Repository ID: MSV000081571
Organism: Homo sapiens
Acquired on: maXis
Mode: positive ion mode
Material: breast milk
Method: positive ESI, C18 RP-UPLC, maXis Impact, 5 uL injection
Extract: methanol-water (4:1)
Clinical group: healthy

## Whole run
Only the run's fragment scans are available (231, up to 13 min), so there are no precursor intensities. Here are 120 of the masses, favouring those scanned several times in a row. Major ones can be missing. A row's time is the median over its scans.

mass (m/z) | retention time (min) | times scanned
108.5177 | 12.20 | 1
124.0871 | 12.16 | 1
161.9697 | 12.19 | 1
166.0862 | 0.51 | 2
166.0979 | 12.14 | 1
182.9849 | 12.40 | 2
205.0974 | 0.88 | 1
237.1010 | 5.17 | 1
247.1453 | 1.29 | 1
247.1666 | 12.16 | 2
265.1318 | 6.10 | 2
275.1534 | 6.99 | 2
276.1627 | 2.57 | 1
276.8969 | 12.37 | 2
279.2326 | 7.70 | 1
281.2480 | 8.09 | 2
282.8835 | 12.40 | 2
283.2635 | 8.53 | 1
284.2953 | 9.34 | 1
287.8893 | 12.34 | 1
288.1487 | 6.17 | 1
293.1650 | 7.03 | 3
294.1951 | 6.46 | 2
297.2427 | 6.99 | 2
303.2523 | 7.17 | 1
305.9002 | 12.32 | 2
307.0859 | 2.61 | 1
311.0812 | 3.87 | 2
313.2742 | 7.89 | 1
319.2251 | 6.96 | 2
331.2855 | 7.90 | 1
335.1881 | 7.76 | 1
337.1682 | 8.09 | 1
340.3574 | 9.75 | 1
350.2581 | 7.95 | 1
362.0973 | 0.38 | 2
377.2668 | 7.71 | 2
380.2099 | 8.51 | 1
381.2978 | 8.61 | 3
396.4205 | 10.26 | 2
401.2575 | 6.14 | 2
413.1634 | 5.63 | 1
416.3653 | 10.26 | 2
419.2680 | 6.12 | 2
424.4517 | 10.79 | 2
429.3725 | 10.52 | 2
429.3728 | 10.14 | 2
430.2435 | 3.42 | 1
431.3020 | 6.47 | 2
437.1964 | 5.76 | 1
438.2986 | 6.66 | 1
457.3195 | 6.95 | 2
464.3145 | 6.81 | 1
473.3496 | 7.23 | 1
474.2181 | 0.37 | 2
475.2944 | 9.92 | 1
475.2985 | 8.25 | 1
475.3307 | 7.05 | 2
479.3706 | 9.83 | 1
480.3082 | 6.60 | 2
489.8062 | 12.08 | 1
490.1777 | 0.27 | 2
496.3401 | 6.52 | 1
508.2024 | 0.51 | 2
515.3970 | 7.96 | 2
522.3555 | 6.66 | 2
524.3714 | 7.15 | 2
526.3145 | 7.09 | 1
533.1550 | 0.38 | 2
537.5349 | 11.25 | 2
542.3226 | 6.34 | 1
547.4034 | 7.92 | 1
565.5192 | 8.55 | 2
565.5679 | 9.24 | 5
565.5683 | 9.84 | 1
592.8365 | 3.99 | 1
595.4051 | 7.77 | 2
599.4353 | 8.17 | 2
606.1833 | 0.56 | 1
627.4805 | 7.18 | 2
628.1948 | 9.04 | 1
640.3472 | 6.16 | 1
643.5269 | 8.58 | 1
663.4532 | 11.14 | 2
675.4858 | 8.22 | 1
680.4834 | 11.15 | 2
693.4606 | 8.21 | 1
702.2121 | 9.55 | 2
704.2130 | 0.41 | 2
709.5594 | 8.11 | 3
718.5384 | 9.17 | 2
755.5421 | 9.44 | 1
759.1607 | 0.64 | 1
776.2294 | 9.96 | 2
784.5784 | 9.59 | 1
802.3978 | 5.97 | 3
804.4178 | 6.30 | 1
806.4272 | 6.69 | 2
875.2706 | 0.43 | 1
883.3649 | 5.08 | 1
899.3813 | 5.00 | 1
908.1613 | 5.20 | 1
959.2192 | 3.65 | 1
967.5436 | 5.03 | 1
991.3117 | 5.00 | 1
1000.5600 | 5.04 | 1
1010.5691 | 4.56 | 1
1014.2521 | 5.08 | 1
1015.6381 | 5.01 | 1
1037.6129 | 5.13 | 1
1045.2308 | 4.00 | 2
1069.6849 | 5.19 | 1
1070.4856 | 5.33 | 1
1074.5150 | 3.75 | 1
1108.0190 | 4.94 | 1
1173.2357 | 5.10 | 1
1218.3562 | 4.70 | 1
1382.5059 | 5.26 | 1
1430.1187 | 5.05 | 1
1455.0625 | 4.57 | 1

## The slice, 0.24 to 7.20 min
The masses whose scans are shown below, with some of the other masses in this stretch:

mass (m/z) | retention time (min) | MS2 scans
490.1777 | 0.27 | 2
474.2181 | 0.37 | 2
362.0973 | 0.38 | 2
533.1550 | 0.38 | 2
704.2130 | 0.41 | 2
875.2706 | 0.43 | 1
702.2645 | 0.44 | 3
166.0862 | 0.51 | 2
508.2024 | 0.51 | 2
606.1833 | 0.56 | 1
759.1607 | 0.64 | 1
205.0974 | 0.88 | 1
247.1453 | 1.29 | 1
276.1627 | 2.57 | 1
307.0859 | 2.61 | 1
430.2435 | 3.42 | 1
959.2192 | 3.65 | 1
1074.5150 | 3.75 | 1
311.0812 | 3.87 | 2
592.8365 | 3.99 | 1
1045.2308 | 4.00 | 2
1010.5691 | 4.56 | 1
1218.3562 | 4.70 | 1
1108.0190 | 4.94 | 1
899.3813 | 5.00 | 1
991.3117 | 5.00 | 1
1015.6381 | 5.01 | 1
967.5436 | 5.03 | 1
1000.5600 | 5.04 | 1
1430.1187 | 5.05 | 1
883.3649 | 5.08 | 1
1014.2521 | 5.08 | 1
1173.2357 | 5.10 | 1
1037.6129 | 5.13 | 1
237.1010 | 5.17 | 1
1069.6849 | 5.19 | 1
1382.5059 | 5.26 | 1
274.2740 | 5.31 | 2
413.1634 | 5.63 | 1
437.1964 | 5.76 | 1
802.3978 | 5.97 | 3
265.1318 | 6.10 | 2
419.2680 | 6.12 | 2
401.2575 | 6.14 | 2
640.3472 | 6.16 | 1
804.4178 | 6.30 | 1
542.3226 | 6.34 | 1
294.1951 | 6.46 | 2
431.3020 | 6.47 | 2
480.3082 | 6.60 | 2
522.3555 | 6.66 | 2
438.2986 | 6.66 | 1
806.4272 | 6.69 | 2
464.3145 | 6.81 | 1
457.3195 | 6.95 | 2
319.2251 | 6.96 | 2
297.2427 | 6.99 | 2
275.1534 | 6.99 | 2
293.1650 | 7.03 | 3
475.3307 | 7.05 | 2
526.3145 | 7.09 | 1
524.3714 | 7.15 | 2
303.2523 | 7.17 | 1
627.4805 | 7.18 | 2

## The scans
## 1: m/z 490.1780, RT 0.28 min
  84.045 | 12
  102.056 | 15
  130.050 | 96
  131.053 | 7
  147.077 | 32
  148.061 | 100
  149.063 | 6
Probably not a sample metabolite as such: magnesium adduct ion, MgC17H30N4O11+. Confidence 0.56.

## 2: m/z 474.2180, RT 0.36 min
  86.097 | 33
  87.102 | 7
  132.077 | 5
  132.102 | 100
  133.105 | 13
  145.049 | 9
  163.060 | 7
Fragments with one fitting formula: 132.102 C6H14NO2+, 86.097 C5H12N+.

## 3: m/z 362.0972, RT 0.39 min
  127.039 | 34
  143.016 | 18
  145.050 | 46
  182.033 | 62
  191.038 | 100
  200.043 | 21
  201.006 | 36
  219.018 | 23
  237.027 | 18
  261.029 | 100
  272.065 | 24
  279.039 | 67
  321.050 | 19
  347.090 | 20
Precursor loses C6H10O5 to 200.043, C6H12O6 to 182.033. Fragments with one fitting formula: 127.039 C6H7O3+.

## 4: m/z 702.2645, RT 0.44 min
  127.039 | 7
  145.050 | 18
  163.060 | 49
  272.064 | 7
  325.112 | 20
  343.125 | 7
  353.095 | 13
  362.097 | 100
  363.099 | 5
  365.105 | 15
Fragments with one fitting formula: 127.039 C6H7O3+.

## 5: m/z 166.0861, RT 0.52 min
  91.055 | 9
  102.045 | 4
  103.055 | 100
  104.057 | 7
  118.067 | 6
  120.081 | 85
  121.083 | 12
[M+H]+ of C9H11NO2; best candidate, uncertain: Phenylalanine, NC(Cc1ccccc1)C(=O)O. Confidence 0.67.
Peak formulas, by exact mass: m/z 91.055 C7H7+ (loss of C2H5NO2) | m/z 103.055 C8H7+ (loss of CH5NO2) | m/z 120.081 C8H10N+ (loss of CH2O2)
Chance of each structure for C9H11NO2 [M+H]+: Phenylalanine, NC(Cc1ccccc1)C(=O)O: 67% | other: 33%

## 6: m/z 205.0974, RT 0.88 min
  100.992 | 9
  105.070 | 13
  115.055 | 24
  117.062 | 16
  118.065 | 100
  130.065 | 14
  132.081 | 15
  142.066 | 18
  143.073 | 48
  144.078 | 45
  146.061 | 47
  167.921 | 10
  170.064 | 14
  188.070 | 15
[M+H]+ of C11H12N2O2; best candidate, uncertain: Tryptophan, NC(Cc1c[nH]c2ccccc12)C(=O)O. Confidence 0.69. Likely class: Indoles and derivatives.
Peak formulas, by exact mass: m/z 105.070 C8H9+ | m/z 115.055 C9H7+ (loss of C2H6N2O2) | m/z 118.065 C8H8N+ (loss of C3H5NO2) | m/z 130.065 C9H8N+ (loss of C2H5NO2) | m/z 132.081 C9H10N+ (loss of C2H3NO2) | m/z 142.066 C10H8N+ (loss of CH5NO2) | m/z 143.073 C10H9N+• | m/z 146.061 C9H8NO+ (loss of C2H5NO) | m/z 188.070 C11H10NO2+ (loss of NH3)
Chance of each structure for C11H12N2O2 [M+H]+: Tryptophan, NC(Cc1c[nH]c2ccccc12)C(=O)O: 69% | other: 31%

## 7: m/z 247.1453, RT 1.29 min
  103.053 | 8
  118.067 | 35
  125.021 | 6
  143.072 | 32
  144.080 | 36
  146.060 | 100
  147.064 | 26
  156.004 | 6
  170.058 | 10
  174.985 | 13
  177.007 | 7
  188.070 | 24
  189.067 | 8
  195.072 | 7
Ion formula probably C14H19N2O2+. This scan alone may not settle the call. Confidence 0.68.
Peak formulas, by exact mass: m/z 143.072 C10H9N+• | m/z 146.060 C9H8NO+ | m/z 188.070 C11H10NO2+ (loss of C3H9N)

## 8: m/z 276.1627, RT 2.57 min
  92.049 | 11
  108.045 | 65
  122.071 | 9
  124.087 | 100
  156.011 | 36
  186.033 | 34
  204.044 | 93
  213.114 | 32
No annotation.

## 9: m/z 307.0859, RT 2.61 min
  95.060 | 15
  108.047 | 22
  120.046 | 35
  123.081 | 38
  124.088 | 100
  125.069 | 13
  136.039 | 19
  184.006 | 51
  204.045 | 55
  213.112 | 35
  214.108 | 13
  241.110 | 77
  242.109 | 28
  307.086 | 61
[M+H]+ of C13H14N4O3S; best candidate, uncertain: Cc1cc(C)nc(NS(=O)(=O)c2ccc(NC=O)cc2)n1. Confidence 0.69. Likely class: Benzene and substituted derivatives.
Peak formulas, by exact mass: m/z 95.060 C5H7N2+ | m/z 108.047 C3H10NOS+ | m/z 123.081 C8H11O+ | m/z 124.088 C6H10N3+ | m/z 136.039 C7H6NO2+ | m/z 184.006 C7H6NO3S+ | m/z 204.045 C9H8N4S+• | m/z 307.086 C13H15N4O3S+ (precursor)
Chance of each structure for C13H14N4O3S [M+H]+: Cc1cc(C)nc(NS(=O)(=O)c2ccc(NC=O)cc2)n1: 69% | other: 31%

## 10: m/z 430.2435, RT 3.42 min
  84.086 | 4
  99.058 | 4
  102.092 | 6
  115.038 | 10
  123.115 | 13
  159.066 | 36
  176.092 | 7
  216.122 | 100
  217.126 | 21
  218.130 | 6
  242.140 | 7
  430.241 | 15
Likely COC(=O)CCC(=O)OCCN1C(C)(C)CC(OC(=O)CCC(=O)OC)CC1(C)C (C21H35NO8, [M+H]+). Confidence 0.75.
Peak formulas, by exact mass: m/z 102.092 C5H12NO+ | m/z 159.066 C7H11O4+ (piece *CCOC(=O)CCC(=O)OC) | m/z 176.092 C7H14NO4+ | m/z 216.122 C10H18NO4+ | m/z 242.140 C12H20NO4+ | m/z 430.241 C21H36NO8+ (precursor)
Chance of each structure for C21H35NO8 [M+H]+: COC(=O)CCC(=O)OCCN1C(C)(C)CC(OC(=O)CCC(=O)OC)CC1(C)C: 75% | other: 25%

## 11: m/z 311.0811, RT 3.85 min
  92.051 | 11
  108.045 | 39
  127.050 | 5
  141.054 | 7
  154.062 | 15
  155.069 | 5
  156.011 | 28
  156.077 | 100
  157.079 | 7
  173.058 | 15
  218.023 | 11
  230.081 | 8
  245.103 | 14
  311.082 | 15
Likely Sulfadimethoxine, COc1cc(NS(=O)(=O)c2ccc(N)cc2)nc(OC)n1 (C12H14N4O4S, [M+H]+). Confidence 0.79. Likely class: Benzene and substituted derivatives.
Peak formulas, by exact mass: m/z 108.045 C6H6NO+ | m/z 127.050 C5H7N2O2+ | m/z 141.054 C7H9O3+ | m/z 154.062 C6H8N3O2+ (piece *Nc1cc(OC)nc(OC)n1) | m/z 156.011 C6H6NO2S+ (piece *S(=O)(=O)c1ccc(N)cc1) | m/z 156.077 C6H10N3O2+ (piece *Nc1cc(OC)nc(OC)n1) | m/z 173.058 C9H7N3O+• | m/z 218.023 C6H8N3O4S+ (piece *S(=O)(=O)Nc1cc(OC)nc(OC)n1) | m/z 245.103 C12H13N4O2+ (loss of H2O2S) | m/z 311.082 C12H15N4O4S+ (precursor)
Chance of each structure for C12H14N4O4S [M+H]+: Sulfadimethoxine, COc1cc(NS(=O)(=O)c2ccc(N)cc2)nc(OC)n1: 79% | sulphamoprine, COc1cc(OC)nc(NS(=O)(=O)c2ccc(N)cc2)n1: 9% | Sulfadoxine, COc1ncnc(NS(=O)(=O)c2ccc(N)cc2)c1OC: 5% | other: 7%

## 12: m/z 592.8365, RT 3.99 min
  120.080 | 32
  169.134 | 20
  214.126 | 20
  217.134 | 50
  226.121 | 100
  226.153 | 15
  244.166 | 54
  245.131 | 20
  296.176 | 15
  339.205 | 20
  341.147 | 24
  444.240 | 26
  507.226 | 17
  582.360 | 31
Fragments with one fitting formula: 169.134 C9H17N2O+, 120.080 C8H10N+.

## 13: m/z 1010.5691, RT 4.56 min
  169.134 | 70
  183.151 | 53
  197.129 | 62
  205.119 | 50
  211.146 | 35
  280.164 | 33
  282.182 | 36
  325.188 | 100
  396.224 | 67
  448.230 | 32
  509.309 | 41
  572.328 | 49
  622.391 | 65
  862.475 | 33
Fragments with one fitting formula: 169.134 C9H17N2O+.

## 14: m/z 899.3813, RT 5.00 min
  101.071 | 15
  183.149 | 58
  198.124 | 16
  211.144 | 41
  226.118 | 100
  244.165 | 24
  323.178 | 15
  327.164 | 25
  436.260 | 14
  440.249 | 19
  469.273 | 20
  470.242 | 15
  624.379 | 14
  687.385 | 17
Fragments with one fitting formula: 101.071 C4H9N2O+.

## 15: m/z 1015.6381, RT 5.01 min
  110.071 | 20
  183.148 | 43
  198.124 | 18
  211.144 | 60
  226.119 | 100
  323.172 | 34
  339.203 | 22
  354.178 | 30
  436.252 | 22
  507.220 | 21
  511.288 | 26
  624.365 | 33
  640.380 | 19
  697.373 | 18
Unknown.

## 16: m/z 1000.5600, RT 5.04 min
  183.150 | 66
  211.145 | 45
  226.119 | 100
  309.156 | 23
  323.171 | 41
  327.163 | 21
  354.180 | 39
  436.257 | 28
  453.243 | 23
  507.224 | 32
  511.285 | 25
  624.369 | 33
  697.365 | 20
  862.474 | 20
No annotation.

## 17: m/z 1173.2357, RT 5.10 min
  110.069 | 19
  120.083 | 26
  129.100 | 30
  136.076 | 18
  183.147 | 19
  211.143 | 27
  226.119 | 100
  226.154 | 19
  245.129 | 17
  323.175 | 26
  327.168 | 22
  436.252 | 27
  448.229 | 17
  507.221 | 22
Fragments with one fitting formula: 136.076 C8H10NO+.

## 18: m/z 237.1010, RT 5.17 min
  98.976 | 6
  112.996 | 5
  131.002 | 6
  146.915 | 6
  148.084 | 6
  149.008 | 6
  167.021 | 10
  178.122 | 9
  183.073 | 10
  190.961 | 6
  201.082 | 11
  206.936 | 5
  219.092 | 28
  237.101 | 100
Ion formula probably C15H13N2O+. This scan alone may not settle the call.

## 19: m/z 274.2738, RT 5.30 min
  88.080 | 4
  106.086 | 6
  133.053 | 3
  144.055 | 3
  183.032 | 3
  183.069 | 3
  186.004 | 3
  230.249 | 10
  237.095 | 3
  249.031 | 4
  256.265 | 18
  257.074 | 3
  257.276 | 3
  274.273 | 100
Ion formula probably C16H36NO2+.

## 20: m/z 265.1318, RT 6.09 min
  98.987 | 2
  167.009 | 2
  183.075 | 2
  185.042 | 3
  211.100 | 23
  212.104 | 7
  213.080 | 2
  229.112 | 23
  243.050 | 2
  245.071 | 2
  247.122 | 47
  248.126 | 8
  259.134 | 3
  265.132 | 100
Ion formula probably C17H17N2O+. This scan alone may not settle the call. Confidence 0.74.
Peak formulas, by exact mass: m/z 211.100 C14H13NO+• | m/z 247.122 C17H15N2+ (loss of H2O) | m/z 265.132 C17H17N2O+ (precursor)

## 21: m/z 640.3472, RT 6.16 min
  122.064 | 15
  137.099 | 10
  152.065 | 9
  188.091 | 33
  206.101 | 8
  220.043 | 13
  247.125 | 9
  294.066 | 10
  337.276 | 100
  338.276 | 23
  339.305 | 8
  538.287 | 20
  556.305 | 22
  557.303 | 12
[M+H]+ of C29H54NO12P; a weak lead is Hexosyl LPE 18:2, CCCCCC=CCC=CCCCCCCCC(=O)OC(CO)COP(=O)(O)OCCNC1OC(CO)C(O)C(O)C1O or something close to it. Confidence 0.54.
Peak formulas, by exact mass: m/z 188.091 C8H14NO4+ | m/z 337.276 C24H35N+• | m/z 339.305 C25H39+ | m/z 556.305 C28H47NO8P+
Chance of each structure for C29H54NO12P [M+H]+: Hexosyl LPE 18:2, CCCCCC=CCC=CCCCCCCCC(=O)OC(CO)COP(=O)(O)OCCNC1OC(CO)C(O)C(O)C1O: 24% | CCCCCC=CCC=CCCCCCCCC(=O)OC(CO)COP(=O)(O)OCCNCC1(O)OCC(O)C(O)C1O: 8% | CCCCCC=CCC=CCCCCCCCC(=O)OCC(O)COP(=O)(O)OCCNCC1(O)OCC(O)C(O)C1O: 7% | other: 61%

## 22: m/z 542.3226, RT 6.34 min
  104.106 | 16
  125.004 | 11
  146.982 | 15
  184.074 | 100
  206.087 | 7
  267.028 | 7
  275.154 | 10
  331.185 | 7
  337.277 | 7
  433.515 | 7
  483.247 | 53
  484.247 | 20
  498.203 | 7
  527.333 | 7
A weak lead: LPC 20:5, C28H48NO7P, [M+H]+. Confidence 0.69.
Peak formulas, by exact mass: m/z 184.074 C5H15NO4P+ | m/z 484.247 C24H39NO7P+ (loss of C4H10)

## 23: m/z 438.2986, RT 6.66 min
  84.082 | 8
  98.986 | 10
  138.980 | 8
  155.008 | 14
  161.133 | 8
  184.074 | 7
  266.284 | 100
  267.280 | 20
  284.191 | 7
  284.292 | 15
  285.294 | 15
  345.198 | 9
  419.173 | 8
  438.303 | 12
A weak lead: LPE O-16:1, C21H44NO6P, [M+H]+. Confidence 0.59.
Peak formulas, by exact mass: m/z 138.980 C2H4O5P+ | m/z 184.074 C5H15NO4P+ | m/z 266.284 C18H36N+ | m/z 438.303 C21H45NO6P+ (precursor)

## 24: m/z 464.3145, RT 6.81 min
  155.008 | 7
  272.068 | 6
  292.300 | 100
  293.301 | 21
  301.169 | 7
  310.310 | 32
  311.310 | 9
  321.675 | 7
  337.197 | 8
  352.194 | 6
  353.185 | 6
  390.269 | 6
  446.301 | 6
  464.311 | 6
A weak lead: LPE O-18:2, C23H46NO6P, [M+H]+. Confidence 0.66.
Peak formulas, by exact mass: m/z 292.300 C20H38N+ | m/z 310.310 C20H40NO+ | m/z 446.301 C23H45NO5P+ (loss of H2O) | m/z 464.311 C23H47NO6P+ (precursor)

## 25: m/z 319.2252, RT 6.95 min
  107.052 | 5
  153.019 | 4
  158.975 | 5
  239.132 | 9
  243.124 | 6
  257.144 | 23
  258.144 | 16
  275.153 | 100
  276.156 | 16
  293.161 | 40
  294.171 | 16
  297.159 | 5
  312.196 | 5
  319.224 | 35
Ion formula probably C18H32NaO3+. Another ion of the same compound would help confirm this. Much of the strong signal is not assigned to this ion.

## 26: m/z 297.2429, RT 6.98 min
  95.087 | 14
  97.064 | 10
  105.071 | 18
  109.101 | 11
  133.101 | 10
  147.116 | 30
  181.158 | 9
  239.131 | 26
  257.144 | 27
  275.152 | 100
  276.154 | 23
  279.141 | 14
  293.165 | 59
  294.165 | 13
The ion is C18H33O3+. This scan alone may not settle the call. Much of the strong signal is not assigned to this ion.

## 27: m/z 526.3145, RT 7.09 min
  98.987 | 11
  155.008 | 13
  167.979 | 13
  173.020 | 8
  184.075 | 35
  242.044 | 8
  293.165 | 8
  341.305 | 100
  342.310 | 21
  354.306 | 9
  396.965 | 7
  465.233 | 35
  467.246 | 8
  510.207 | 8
A weak lead: LPS 18:0, C24H48NO9P, [M+H]+. Confidence 0.60.
Peak formulas, by exact mass: m/z 173.020 C3H10O6P+ | m/z 184.075 C12H10NO+ | m/z 341.305 C21H41O3+

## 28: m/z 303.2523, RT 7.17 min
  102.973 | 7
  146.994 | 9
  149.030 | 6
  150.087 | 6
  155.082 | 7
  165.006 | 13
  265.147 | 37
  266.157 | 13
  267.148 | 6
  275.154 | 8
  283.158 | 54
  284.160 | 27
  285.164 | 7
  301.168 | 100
The ion is C17H35O4+. This scan alone may not settle the call. Much of the strong signal is not assigned to this ion.

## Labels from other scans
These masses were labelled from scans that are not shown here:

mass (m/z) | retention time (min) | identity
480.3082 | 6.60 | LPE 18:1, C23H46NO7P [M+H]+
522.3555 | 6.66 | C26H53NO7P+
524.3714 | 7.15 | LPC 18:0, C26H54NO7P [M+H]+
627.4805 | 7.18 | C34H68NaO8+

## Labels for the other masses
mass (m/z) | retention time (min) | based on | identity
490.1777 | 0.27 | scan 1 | probably a magnesium adduct ion
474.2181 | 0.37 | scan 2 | unknown
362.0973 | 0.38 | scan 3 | unknown
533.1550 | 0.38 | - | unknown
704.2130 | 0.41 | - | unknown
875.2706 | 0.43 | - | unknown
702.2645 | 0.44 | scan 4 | unknown
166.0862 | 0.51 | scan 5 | tentatively Phenylalanine, C9H11NO2 [M+H]+
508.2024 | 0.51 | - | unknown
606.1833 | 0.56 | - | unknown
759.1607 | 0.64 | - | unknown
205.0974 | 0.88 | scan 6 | tentatively Tryptophan, C11H12N2O2 [M+H]+
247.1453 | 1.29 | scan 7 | tentatively C14H19N2O2+
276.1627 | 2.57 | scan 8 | unknown
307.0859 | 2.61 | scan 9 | tentatively Cc1cc(C)nc(NS(=O)(=O)c2ccc(NC=O)cc2)n1, C13H14N4O3S [M+H]+
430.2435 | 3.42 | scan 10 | likely COC(=O)CCC(=O)OCCN1C(C)(C)CC(OC(=O)CCC(=O)OC)CC1(C)C, C21H35NO8 [M+H]+, usually a lab contaminant
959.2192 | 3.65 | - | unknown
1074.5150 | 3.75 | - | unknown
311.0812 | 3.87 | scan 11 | likely Sulfadimethoxine, C12H14N4O4S [M+H]+, often an added standard
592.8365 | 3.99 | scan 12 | unknown
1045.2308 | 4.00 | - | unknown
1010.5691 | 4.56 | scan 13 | unknown
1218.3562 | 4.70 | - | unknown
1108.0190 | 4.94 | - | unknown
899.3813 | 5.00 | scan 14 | unknown
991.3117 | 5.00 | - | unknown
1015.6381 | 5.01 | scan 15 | unknown
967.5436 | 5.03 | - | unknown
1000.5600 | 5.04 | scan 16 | unknown
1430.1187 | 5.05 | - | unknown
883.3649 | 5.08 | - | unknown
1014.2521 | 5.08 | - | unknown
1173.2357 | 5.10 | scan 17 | unknown
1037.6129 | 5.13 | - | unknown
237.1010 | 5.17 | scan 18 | tentatively C15H13N2O+
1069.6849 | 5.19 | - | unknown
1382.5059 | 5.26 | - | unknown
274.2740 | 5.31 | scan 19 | tentatively C16H36NO2+
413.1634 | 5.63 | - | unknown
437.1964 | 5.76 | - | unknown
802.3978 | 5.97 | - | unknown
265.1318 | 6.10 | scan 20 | tentatively C17H17N2O+
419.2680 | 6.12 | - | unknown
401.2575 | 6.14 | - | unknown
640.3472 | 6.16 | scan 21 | tentatively Hexosyl LPE 18:2 or an isomer, C29H54NO12P [M+H]+
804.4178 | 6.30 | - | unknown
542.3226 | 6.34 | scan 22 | tentatively LPC 20:5, C28H48NO7P [M+H]+
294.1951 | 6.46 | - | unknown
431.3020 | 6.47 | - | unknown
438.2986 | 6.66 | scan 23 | tentatively LPE O-16:1, C21H44NO6P [M+H]+
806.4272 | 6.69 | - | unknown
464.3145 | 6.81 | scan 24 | tentatively LPE O-18:2, C23H46NO6P [M+H]+
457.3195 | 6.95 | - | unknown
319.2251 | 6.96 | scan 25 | tentatively C18H32NaO3+ (the spectrum may be mixed)
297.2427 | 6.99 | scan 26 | probably C18H33O3+ (the spectrum may be mixed)
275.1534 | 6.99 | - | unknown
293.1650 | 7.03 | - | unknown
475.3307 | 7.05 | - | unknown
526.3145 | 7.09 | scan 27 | tentatively LPS 18:0, C24H48NO9P [M+H]+
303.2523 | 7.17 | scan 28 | probably C17H35O4+ (the spectrum may be mixed)